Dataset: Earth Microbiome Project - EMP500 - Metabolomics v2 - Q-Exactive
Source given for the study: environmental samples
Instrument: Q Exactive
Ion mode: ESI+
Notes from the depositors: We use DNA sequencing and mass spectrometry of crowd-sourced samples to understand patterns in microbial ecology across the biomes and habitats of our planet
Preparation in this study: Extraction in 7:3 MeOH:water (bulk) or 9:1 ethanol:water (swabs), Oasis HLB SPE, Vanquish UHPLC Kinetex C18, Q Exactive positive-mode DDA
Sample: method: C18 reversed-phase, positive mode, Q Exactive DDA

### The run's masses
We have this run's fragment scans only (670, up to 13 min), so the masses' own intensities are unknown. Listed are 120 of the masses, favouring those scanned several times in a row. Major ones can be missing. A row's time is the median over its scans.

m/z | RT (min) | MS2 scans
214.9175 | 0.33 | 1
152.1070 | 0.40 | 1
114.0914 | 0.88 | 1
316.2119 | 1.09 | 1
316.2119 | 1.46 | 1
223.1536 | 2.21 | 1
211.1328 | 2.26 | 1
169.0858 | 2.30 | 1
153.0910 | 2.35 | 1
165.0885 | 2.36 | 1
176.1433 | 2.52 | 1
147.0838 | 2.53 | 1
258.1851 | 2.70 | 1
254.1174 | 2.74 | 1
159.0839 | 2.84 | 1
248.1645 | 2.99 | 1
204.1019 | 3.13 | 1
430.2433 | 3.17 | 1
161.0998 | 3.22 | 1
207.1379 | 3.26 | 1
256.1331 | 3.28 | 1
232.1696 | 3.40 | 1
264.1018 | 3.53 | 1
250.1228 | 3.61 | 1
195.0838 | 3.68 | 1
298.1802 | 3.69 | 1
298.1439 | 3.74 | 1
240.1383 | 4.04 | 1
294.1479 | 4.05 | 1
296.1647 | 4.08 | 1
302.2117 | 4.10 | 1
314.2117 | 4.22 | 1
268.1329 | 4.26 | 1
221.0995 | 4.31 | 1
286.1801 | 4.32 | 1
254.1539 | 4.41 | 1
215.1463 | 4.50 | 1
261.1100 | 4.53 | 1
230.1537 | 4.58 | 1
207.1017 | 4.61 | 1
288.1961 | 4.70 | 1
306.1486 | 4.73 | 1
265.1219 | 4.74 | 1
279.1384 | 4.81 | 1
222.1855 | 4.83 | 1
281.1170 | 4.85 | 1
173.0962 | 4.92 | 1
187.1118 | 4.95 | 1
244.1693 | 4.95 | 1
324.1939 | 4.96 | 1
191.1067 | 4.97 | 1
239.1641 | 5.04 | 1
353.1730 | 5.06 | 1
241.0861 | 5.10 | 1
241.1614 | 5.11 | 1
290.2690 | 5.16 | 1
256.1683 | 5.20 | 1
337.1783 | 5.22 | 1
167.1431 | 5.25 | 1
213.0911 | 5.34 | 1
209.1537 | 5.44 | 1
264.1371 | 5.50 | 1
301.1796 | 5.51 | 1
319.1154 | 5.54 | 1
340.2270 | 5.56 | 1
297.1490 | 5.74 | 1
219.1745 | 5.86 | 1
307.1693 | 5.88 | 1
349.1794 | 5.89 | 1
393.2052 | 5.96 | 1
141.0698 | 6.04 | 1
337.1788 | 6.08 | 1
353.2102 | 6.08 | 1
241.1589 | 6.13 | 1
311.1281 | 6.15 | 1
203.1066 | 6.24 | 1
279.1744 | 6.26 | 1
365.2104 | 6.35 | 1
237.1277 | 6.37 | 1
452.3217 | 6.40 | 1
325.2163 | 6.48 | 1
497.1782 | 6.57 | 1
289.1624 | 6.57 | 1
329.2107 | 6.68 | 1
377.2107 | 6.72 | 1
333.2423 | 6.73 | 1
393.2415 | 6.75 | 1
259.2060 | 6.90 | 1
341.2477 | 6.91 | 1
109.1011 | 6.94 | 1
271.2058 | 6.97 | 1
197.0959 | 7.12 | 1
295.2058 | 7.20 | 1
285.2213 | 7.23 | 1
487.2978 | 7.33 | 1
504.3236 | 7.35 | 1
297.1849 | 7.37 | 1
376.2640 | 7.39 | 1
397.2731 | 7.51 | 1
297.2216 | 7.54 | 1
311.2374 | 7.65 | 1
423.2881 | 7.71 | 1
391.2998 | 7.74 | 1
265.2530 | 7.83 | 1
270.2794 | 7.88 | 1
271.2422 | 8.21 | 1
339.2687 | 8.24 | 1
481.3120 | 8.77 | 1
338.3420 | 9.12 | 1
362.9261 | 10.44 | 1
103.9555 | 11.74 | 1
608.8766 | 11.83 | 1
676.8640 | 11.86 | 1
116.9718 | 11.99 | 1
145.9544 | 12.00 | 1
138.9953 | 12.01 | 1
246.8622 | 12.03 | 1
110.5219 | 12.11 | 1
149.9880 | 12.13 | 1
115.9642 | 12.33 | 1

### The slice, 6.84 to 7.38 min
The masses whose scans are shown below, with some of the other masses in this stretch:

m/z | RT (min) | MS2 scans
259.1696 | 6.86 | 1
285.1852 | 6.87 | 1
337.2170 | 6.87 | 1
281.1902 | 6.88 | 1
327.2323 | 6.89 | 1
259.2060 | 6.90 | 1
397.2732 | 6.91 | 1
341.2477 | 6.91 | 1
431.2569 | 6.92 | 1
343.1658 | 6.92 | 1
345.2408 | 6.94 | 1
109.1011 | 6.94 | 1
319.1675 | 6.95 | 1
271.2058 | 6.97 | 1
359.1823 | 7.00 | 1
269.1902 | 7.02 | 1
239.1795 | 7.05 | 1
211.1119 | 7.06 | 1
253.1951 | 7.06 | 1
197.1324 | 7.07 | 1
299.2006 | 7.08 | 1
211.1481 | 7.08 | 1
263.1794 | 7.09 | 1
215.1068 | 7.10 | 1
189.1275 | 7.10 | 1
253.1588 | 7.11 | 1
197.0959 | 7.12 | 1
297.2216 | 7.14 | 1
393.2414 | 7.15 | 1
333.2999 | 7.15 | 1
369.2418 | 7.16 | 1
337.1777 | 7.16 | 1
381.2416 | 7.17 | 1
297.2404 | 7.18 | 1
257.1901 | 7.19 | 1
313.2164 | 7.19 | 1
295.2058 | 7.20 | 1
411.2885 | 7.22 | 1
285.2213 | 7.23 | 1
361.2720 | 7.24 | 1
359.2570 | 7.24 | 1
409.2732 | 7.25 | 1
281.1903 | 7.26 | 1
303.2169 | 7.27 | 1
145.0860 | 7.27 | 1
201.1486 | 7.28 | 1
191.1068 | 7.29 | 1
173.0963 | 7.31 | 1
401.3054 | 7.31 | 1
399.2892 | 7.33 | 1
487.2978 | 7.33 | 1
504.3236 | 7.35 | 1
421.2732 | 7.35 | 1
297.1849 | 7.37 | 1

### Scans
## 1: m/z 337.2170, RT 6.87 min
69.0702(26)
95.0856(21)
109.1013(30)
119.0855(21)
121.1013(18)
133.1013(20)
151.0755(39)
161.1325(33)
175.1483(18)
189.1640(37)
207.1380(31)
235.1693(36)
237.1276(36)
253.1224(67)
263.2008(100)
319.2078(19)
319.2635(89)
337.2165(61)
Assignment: Fragments with one fitting formula: 161.1325 C12H17+, 151.0755 C9H11O2+, 133.1013 C10H13+, 121.1013 C9H13+, 119.0855 C9H11+, 109.1013 C8H13+, 95.0856 C7H11+, 69.0702 C5H9+.

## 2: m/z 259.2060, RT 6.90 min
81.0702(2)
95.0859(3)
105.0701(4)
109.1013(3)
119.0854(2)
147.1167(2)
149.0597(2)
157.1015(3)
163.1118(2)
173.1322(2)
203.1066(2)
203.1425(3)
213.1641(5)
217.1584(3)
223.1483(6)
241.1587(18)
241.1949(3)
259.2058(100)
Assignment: Ion formula probably C18H27O+.
Annotated peaks:
81.0702 C6H9+
95.0859 C7H11+
105.0701 C8H9+
109.1013 C8H13+
119.0854 C9H11+
147.1167 C11H15+
157.1015 C12H13+
163.1118 C11H15O+ (C7H12 lost)
173.1322 C13H17+ (C5H10O lost)
203.1425 C14H19O+ (C4H8 lost)
213.1641 C16H21+ (C2H6O lost)
217.1584 C15H21O+ (C3H6 lost)
241.1949 C18H25+ (H2O lost)
259.2058 C18H27O+ precursor

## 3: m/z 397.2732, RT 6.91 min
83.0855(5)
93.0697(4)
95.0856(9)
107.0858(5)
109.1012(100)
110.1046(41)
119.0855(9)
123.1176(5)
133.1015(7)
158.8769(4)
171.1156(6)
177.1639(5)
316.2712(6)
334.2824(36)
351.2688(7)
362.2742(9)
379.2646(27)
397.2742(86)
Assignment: Ion formula C26H37O3+; adduct and structure open.
Annotated peaks:
83.0855 C6H11+
93.0697 C7H9+
95.0856 C7H11+
107.0858 C8H11+
109.1012 C8H13+
119.0855 C9H11+
123.1176 C9H15+
133.1015 C10H13+
177.1639 C13H21+
351.2688 C25H35O+ (CH2O2 lost)
379.2646 C26H35O2+ (H2O lost)
397.2742 C26H37O3+ precursor

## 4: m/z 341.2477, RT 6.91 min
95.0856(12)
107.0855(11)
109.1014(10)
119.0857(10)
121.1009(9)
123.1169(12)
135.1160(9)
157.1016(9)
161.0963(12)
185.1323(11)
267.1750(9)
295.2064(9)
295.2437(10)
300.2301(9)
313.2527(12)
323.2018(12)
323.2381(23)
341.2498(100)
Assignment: Neutral losses: H2O to 323.2381, CO to 313.2527, C2H6O to 295.2064. Fragments with one fitting formula: 157.1016 C12H13+, 123.1169 C9H15+, 121.1009 C9H13+, 119.0857 C9H11+, 109.1014 C8H13+, 107.0855 C8H11+, 95.0856 C7H11+.

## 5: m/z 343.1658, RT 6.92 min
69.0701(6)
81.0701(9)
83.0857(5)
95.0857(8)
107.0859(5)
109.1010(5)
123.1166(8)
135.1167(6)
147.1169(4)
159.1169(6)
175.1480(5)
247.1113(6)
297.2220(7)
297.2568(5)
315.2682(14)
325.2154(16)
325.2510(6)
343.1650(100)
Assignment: Fragments with one fitting formula: 159.1169 C12H15+, 147.1169 C11H15+, 135.1167 C10H15+, 123.1166 C9H15+, 109.1010 C8H13+, 107.0859 C8H11+, 95.0857 C7H11+, 83.0857 C6H11+, 81.0701 C6H9+, 69.0701 C5H9+.

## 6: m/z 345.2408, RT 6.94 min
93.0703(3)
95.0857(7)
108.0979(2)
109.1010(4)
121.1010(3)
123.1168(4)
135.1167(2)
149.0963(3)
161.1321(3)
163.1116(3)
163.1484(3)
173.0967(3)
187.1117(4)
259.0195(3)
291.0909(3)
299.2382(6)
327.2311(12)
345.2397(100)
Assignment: Neutral losses: H2O to 327.2311. Fragments with one fitting formula: 163.1484 C12H19+, 163.1116 C11H15O+, 161.1321 C12H17+, 149.0963 C10H13O+, 135.1167 C10H15+, 123.1168 C9H15+, 121.1010 C9H13+, 109.1010 C8H13+, 95.0857 C7H11+, 93.0703 C7H9+.

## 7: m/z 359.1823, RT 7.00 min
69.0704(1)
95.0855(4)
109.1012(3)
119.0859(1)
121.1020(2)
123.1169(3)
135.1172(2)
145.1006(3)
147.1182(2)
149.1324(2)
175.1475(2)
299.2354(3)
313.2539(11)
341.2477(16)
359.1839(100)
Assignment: Fragments with one fitting formula: 149.1324 C11H17+, 145.1006 C11H13+, 135.1172 C10H15+, 123.1169 C9H15+, 119.0859 C9H11+, 109.1012 C8H13+, 95.0855 C7H11+, 69.0704 C5H9+.

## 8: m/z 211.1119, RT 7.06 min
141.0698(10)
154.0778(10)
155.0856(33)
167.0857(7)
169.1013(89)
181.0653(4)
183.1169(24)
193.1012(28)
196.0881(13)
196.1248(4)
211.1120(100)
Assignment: Ion formula C15H15O+; adduct and structure open.
Annotated peaks:
141.0698 C11H9+ (C4H6O lost)
154.0778 C12H10+•
155.0856 C12H11+ (C3H4O lost)
167.0857 C13H11+ (C2H4O lost)
169.1013 C13H13+ (C2H2O lost)
181.0653 C13H9O+ (C2H6 lost)
183.1169 C14H15+ (CO lost)
193.1012 C15H13+ (H2O lost)
196.0881 C14H12O+•
211.1120 C15H15O+ precursor

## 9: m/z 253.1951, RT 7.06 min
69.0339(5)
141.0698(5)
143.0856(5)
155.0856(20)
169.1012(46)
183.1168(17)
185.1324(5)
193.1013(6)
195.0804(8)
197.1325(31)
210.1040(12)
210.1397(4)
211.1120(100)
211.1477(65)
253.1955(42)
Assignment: Ion formula probably C19H25+.
Annotated peaks:
141.0698 C11H9+
143.0856 C11H11+
155.0856 C12H11+ (C7H14 lost)
169.1012 C13H13+ (C6H12 lost)
183.1168 C14H15+ (C5H10 lost)
185.1324 C14H17+ (C5H8 lost)
197.1325 C15H17+ (C4H8 lost)
211.1477 C16H19+ (C3H6 lost)
253.1955 C19H25+ precursor

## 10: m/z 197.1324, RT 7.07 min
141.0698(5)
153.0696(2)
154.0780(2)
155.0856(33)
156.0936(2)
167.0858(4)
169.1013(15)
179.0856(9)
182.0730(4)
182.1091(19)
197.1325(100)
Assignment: Ion formula C15H17+; adduct and structure open.
Annotated peaks:
141.0698 C11H9+ (C4H8 lost)
153.0696 C12H9+ (C3H8 lost)
155.0856 C12H11+ (C3H6 lost)
167.0858 C13H11+ (C2H6 lost)
169.1013 C13H13+ (C2H4 lost)
182.1091 C14H14+•
197.1325 C15H17+ precursor

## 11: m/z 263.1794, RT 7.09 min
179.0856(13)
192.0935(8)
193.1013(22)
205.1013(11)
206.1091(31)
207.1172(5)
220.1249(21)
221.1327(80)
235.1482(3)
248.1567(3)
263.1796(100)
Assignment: Ion formula C20H23+; adduct and structure open.
Annotated peaks:
179.0856 C14H11+ (C6H12 lost)
193.1013 C15H13+ (C5H10 lost)
205.1013 C16H13+ (C4H10 lost)
206.1091 C16H14+•
207.1172 C16H15+ (C4H8 lost)
220.1249 C17H16+•
221.1327 C17H17+ (C3H6 lost)
235.1482 C18H19+ (C2H4 lost)
263.1796 C20H23+ precursor

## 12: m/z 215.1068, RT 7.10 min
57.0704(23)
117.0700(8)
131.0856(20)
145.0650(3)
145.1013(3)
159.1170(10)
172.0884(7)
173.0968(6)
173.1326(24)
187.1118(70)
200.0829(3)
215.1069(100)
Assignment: Ion formula C14H15O2+; adduct and structure open.
Annotated peaks:
57.0704 C4H9+
117.0700 C9H9+ (C5H6O2 lost)
131.0856 C10H11+ (C4H4O2 lost)
145.0650 C10H9O+ (C4H6O lost)
145.1013 C11H13+ (C3H2O2 lost)
159.1170 C12H15+ (C2O2 lost)
172.0884 C12H12O+•
173.0968 C12H13O+ (C2H2O lost)
187.1118 C13H15O+ (CO lost)
215.1069 C14H15O2+ precursor

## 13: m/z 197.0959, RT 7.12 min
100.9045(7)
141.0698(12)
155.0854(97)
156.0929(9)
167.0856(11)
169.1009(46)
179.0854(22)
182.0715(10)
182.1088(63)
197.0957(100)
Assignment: C14H13O+; most likely C14H12O as [M+H]+. No structure assigned.
Annotated peaks:
141.0698 C11H9+ (C3H4O lost)
155.0854 C12H11+ (C2H2O lost)
167.0856 C13H11+ (CH2O lost)
169.1009 C13H13+ (CO lost)
179.0854 C14H11+ (H2O lost)
197.0957 C14H13O+ precursor
Possible structures for C14H12O [M+H]+ (probability):
18% 2,3a-dihydro-1H-benzo[f]azulen-3-one, O=C1CCC2=Cc3ccccc3C=CC12
12% 1-(1,2-dihydroacenaphthylen-5-yl)ethanone, CC(=O)c1ccc2c3c(cccc13)CC2
9% 3-(2-phenylethynyl)cyclohex-2-en-1-one, O=C1C=C(C#Cc2ccccc2)CCC1
61% not listed

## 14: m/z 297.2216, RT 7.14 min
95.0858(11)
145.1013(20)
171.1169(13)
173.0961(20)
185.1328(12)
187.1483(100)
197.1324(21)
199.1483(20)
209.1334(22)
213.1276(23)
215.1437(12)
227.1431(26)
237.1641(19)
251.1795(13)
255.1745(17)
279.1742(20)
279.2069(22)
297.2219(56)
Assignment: Ion formula probably C21H29O+.
Annotated peaks:
95.0858 C7H11+
145.1013 C11H13+
171.1169 C13H15+
173.0961 C12H13O+
185.1328 C14H17+
187.1483 C14H19+
197.1324 C15H17+
199.1483 C15H19+ (C6H10O lost)
209.1334 C16H17+ (C5H12O lost)
213.1276 C15H17O+ (C6H12 lost)
215.1437 C15H19O+ (C6H10 lost)
227.1431 C16H19O+ (C5H10 lost)
237.1641 C18H21+ (C3H8O lost)
251.1795 C19H23+ (C2H6O lost)
255.1745 C18H23O+ (C3H6 lost)
297.2219 C21H29O+ precursor
Possible structures for C21H30O2 [M+H-H2O]+ (probability):
4% Cc1c(C(C)C)ccc2c1CCC1C(C)(C(=O)O)CCCC21C
4% Cc1cc2c(cc1C(C)C)CCC1C(C)(C(=O)O)CCCC21C
3% Methyl dehydroabietate, COC(=O)C1(C)CCCC2(C)c3ccc(C(C)C)cc3CCC12
89% not listed

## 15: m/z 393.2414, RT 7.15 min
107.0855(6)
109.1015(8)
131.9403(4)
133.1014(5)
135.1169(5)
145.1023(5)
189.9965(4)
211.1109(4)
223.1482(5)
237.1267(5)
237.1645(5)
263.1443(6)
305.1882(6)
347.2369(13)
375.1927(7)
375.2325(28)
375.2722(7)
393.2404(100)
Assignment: Neutral losses: CH2O2 to 347.2369. Formula candidates: C26H33O3+, score 0.85; C18H37N2O5S+, score 0.13. If C26H33O3+: assigned ions: 375.2325 C26H31O2+, 347.2369 C25H31O+, 237.1645 C18H21+, 237.1267 C17H17O+, 223.1482 C17H19+, 211.1109 C15H15O+, 135.1169 C10H15+, 133.1014 C10H13+, 109.1015 C8H13+, 107.0855 C8H11+.

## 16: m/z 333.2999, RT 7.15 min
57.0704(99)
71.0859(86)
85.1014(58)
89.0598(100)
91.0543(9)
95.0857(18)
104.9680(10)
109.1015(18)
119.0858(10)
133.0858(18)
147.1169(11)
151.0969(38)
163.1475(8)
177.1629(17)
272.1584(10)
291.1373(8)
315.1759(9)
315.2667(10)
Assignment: Tentatively 2-[2-(2-tridecoxyethoxy)ethoxy]ethanol, CCCCCCCCCCCCCOCCOCCOCCO or a related isomer (C19H40O4, [M+H]+).
Annotated peaks:
57.0704 C4H9+
71.0859 C5H11+
85.1014 C6H13+
91.0543 C7H7+
95.0857 C7H11+
109.1015 C8H13+
119.0858 C9H11+
147.1169 C11H15+
151.0969 C6H15O4+
163.1475 C12H19+
177.1629 C13H21+
Possible structures for C19H40O4 [M+H]+ (probability):
37% 2-[2-(2-tridecoxyethoxy)ethoxy]ethanol, CCCCCCCCCCCCCOCCOCCOCCO
63% not listed

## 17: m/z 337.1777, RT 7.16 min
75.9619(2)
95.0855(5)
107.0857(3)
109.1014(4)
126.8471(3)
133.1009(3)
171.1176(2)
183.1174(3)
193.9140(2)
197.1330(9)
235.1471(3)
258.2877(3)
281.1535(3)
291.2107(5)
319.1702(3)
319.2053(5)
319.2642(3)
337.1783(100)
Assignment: Ion formula probably C20H26NaO3+.
Annotated peaks:
95.0855 C7H11+
107.0857 C8H11+
109.1014 C8H13+
133.1009 C10H13+
171.1176 C13H15+
183.1174 C14H15+
197.1330 C15H17+
281.1535 C19H21O2+
337.1783 C20H26NaO3+ precursor

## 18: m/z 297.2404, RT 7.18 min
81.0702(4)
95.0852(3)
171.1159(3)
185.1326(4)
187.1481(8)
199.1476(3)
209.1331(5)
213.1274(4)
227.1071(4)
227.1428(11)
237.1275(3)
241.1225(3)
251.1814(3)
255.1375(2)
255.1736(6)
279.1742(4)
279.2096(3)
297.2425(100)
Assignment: Fragments with one fitting formula: 95.0852 C7H11+, 81.0702 C6H9+.

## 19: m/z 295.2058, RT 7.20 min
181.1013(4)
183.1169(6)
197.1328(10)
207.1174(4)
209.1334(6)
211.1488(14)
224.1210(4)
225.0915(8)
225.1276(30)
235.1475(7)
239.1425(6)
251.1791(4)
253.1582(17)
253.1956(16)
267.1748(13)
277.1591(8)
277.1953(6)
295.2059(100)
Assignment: Ion formula C21H27O+; adduct and structure open.
Annotated peaks:
181.1013 C14H13+
183.1169 C14H15+
197.1328 C15H17+ (C6H10O lost)
207.1174 C16H15+ (C5H12O lost)
209.1334 C16H17+ (C5H10O lost)
211.1488 C16H19+ (C5H8O lost)
225.1276 C16H17O+ (C5H10 lost)
235.1475 C18H19+ (C3H8O lost)
239.1425 C17H19O+ (C4H8 lost)
251.1791 C19H23+ (C2H4O lost)
253.1582 C18H21O+ (C3H6 lost)
253.1956 C19H25+ (C2H2O lost)
267.1748 C19H23O+ (C2H4 lost)
277.1953 C21H25+ (H2O lost)
295.2059 C21H27O+ precursor

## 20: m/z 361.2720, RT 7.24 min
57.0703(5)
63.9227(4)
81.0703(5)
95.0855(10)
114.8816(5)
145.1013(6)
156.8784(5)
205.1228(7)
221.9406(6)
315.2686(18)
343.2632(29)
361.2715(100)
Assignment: Fragments with one fitting formula: 145.1013 C11H13+, 95.0855 C7H11+, 81.0703 C6H9+, 57.0703 C4H9+.

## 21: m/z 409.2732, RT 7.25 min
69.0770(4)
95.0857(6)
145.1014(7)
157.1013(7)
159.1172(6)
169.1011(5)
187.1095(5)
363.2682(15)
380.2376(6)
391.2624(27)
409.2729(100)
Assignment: Ion formula C27H37O3+; adduct and structure open.
Annotated peaks:
95.0857 C7H11+
145.1014 C11H13+
157.1013 C12H13+
159.1172 C12H15+
169.1011 C13H13+
363.2682 C26H35O+ (CH2O2 lost)
391.2624 C27H35O2+ (H2O lost)
409.2729 C27H37O3+ precursor

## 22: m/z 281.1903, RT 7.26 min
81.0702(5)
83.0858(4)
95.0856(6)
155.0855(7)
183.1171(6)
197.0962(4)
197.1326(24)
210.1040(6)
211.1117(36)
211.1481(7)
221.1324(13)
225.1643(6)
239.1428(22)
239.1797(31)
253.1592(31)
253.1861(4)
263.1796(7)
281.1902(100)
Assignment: Ion formula C20H25O+; adduct and structure open.
Annotated peaks:
81.0702 C6H9+
83.0858 C6H11+
95.0856 C7H11+
155.0855 C12H11+
183.1171 C14H15+ (C6H10O lost)
197.0962 C14H13O+ (C6H12 lost)
197.1326 C15H17+ (C5H8O lost)
210.1040 C15H14O+•
211.1117 C15H15O+ (C5H10 lost)
211.1481 C16H19+ (C4H6O lost)
221.1324 C17H17+ (C3H8O lost)
225.1643 C17H21+ (C3H4O lost)
239.1428 C17H19O+ (C3H6 lost)
239.1797 C18H23+ (C2H2O lost)
253.1592 C18H21O+ (C2H4 lost)
263.1796 C20H23+ (H2O lost)
281.1902 C20H25O+ precursor

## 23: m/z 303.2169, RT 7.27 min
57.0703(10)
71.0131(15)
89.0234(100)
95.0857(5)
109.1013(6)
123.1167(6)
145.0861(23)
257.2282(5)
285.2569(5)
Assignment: Tentatively dibutyl 2-butoxybutanedioate, CCCCOC(=O)CC(OCCCC)C(=O)OCCCC (C16H30O5, [M+H]+).
Annotated peaks:
57.0703 C4H9+
71.0131 C3H3O2+
89.0234 C3H5O3+
95.0857 C7H11+
109.1013 C8H13+
123.1167 C9H15+
145.0861 C7H13O3+
Possible structures for C16H30O5 [M+H]+ (probability):
57% dibutyl 2-butoxybutanedioate, CCCCOC(=O)CC(OCCCC)C(=O)OCCCC
9% bis(2-methylpropyl) 2-(2-methylpropoxy)butanedioate, CC(C)COC(=O)CC(OCC(C)C)C(=O)OCC(C)C
34% not listed

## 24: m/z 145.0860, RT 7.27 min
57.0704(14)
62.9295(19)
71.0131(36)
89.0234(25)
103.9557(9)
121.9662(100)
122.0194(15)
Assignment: C7H13O3+; most likely C7H12O3 as [M+H]+. No structure assigned. Some main peaks are unassigned, so the spectrum may be mixed.

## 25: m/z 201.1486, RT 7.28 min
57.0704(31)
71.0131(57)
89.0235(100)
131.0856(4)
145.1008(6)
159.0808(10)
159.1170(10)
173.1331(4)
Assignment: C11H21O3+; most likely C11H20O3 as [M+H]+. No structure assigned.
Annotated peaks:
57.0704 C4H9+
71.0131 C3H3O2+
89.0235 C3H5O3+
131.0856 C10H11+
Possible structures for C11H20O3 [M+H]+ (probability):
11% octyl 3-oxopropanoate, CCCCCCCCOC(=O)CC=O
9% butyl 3-butoxyprop-2-enoate, CCCCOC=CC(=O)OCCCC
80% not listed

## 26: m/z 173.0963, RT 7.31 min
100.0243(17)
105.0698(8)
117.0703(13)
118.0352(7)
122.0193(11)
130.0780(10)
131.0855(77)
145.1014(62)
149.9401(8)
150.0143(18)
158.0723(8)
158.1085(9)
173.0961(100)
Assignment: Ion formula C12H13O+; adduct and structure open.
Annotated peaks:
105.0698 C8H9+ (C4H4O lost)
117.0703 C9H9+ (C3H4O lost)
130.0780 C10H10+•
131.0855 C10H11+ (C2H2O lost)
145.1014 C11H13+ (CO lost)
158.0723 C11H10O+•
173.0961 C12H13O+ precursor

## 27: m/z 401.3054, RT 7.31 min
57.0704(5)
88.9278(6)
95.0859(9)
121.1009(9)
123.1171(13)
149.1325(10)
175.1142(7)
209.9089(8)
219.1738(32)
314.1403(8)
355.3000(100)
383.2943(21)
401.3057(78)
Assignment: Ion formula C26H41O3+; adduct and structure open.
Annotated peaks:
57.0704 C4H9+
95.0859 C7H11+
121.1009 C9H13+
123.1171 C9H15+
149.1325 C11H17+
219.1738 C15H23O+
355.3000 C25H39O+ (CH2O2 lost)
383.2943 C26H39O2+ (H2O lost)
401.3057 C26H41O3+ precursor

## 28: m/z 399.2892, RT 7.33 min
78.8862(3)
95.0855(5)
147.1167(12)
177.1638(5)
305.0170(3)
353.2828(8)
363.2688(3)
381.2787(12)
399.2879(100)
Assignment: Ion formula C26H39O3+; adduct and structure open.
Annotated peaks:
95.0855 C7H11+
147.1167 C11H15+
177.1638 C13H21+
353.2828 C25H37O+ (CH2O2 lost)
363.2688 C26H35O+ (2 H2O lost)
381.2787 C26H37O2+ (H2O lost)
399.2879 C26H39O3+ precursor

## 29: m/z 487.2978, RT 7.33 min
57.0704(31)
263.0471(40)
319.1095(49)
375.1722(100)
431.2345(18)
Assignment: Tentatively CC(C)(C)c1cc2c(c(C(C)(C)C)c1)OP(=O)(O)Oc1c(cc(C(C)(C)C)cc1C(C)(C)C)C2 (C29H43O4P, [M+H]+). Likely class: Organic phosphoric acids and derivatives.
Annotated peaks:
57.0704 C4H9+
263.0471 C13H12O4P+
319.1095 C17H20O4P+
375.1722 C21H28O4P+
431.2345 C25H36O4P+ (C4H8 lost)
Possible structures for C29H43O4P [M+H]+ (probability):
54% CC(C)(C)c1cc2c(c(C(C)(C)C)c1)OP(=O)(O)Oc1c(cc(C(C)(C)C)cc1C(C)(C)C)C2
4% CC(C)(C)c1ccc2c(C(C)(C)C)c1Cc1c(C(C)(C)C)ccc(c1C(C)(C)C)OP(=O)(O)O2
4% COP1(=O)Oc2c(cc(C(C)(C)C)cc2C(C)(C)C)-c2cc(C(C)(C)C)cc(C(C)(C)C)c2O1
4% CC(C)(C)c1cc2c(c(C(C)(C)C)c1)Cc1c(cc(C(C)(C)C)cc1C(C)(C)C)OP(=O)(O)O2
34% not listed

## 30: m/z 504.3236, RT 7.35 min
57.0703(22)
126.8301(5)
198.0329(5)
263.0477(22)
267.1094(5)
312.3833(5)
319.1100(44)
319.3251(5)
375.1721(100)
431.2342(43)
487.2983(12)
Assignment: Elutes with scan 29, and together they fit one molecule, C29H43O4P, as [M+H]+ there and [M+NH4]+ here. Tentatively CC(C)(C)c1cc2c(c(C(C)(C)C)c1)OP(=O)(O)Oc1c(cc(C(C)(C)C)cc1C(C)(C)C)C2 (C29H43O4P, [M+NH4]+).
Annotated peaks:
57.0703 C4H9+
263.0477 C13H12O4P+
319.1100 C17H20O4P+
375.1721 C21H28O4P+
431.2342 C25H36O4P+ (C4H11N lost)
487.2983 C29H44O4P+ (NH3 lost)
Possible structures for C29H43O4P [M+NH4]+ (probability):
62% CC(C)(C)c1cc2c(c(C(C)(C)C)c1)OP(=O)(O)Oc1c(cc(C(C)(C)C)cc1C(C)(C)C)C2
38% not listed

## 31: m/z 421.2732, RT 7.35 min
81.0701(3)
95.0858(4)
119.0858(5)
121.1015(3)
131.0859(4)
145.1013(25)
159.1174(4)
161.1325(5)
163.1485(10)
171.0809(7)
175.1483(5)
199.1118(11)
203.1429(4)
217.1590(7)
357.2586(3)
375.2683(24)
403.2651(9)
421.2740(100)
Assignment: Ion formula C28H37O3+; adduct and structure open.
Annotated peaks:
81.0701 C6H9+
95.0858 C7H11+
119.0858 C9H11+
121.1015 C9H13+
131.0859 C10H11+
145.1013 C11H13+
159.1174 C12H15+
161.1325 C12H17+
163.1485 C12H19+
171.0809 C12H11O+
175.1483 C13H19+
199.1118 C14H15O+
203.1429 C14H19O+
217.1590 C15H21O+
357.2586 C27H33+ (CH2O2 + H2O lost)
375.2683 C27H35O+ (CH2O2 lost)
421.2740 C28H37O3+ precursor

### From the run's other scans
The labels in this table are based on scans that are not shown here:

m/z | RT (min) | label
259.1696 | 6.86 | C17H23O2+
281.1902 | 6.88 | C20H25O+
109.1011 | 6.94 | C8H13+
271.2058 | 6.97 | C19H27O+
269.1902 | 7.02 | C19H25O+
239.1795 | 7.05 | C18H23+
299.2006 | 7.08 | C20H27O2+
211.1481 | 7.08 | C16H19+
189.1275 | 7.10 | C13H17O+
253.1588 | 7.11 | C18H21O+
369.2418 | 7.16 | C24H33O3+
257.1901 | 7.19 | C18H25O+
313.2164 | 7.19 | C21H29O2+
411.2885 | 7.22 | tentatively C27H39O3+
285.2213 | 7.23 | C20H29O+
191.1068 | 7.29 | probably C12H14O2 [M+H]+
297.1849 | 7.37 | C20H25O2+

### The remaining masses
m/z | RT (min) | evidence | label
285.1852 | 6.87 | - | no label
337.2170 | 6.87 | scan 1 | no label
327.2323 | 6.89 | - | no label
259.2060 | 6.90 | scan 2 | tentatively C18H27O+
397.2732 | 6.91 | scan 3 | C26H37O3+
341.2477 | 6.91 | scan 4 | no label
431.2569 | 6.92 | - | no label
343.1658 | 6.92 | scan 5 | no label
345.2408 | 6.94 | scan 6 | no label
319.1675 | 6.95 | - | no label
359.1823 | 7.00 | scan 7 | no label
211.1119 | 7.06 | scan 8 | C15H15O+
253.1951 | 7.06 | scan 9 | tentatively C19H25+
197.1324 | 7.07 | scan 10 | C15H17+
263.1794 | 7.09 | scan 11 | C20H23+
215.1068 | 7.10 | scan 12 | C14H15O2+
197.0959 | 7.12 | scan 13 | probably C14H12O [M+H]+
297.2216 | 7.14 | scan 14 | tentatively C21H29O+
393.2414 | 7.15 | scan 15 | no label
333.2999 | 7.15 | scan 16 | tentatively 2-[2-(2-tridecoxyethoxy)ethoxy]ethanol or an isomer, C19H40O4 [M+H]+, usually a lab contaminant
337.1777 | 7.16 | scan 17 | tentatively C20H26NaO3+
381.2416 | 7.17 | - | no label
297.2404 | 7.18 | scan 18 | no label
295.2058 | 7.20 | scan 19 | C21H27O+
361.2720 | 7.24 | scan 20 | no label
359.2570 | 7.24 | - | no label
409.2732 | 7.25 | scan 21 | C27H37O3+
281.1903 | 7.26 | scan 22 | C20H25O+
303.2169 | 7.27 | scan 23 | tentatively dibutyl 2-butoxybutanedioate, C16H30O5 [M+H]+, usually a lab contaminant
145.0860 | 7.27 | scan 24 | probably C7H12O3 [M+H]+ (the spectrum may be mixed)
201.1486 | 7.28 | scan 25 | probably C11H20O3 [M+H]+
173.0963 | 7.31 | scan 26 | C12H13O+
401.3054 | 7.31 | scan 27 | C26H41O3+
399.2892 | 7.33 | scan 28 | C26H39O3+
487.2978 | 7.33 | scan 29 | tentatively CC(C)(C)c1cc2c(c(C(C)(C)C)c1)OP(=O)(O)Oc1c(cc(C(C)(C)C)cc1C(C)(C)C)C2, C29H43O4P [M+H]+, usually a lab contaminant
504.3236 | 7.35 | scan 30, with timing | probably [M+NH4]+ of the molecule that gives 487.2978 (C29H43O4P), usually a lab contaminant
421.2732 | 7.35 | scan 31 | C28H37O3+

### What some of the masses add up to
- At 7.33 min, 2 masses probably come from one molecule, tentatively CC(C)(C)c1cc2c(c(C(C)(C)C)c1)OP(=O)(O)Oc1c(cc(C(C)(C)C)cc1C(C)(C)C)C2 (C29H43O4P), usually a lab contaminant: 487.2978 [M+H]+ and 504.3236 [M+NH4]+.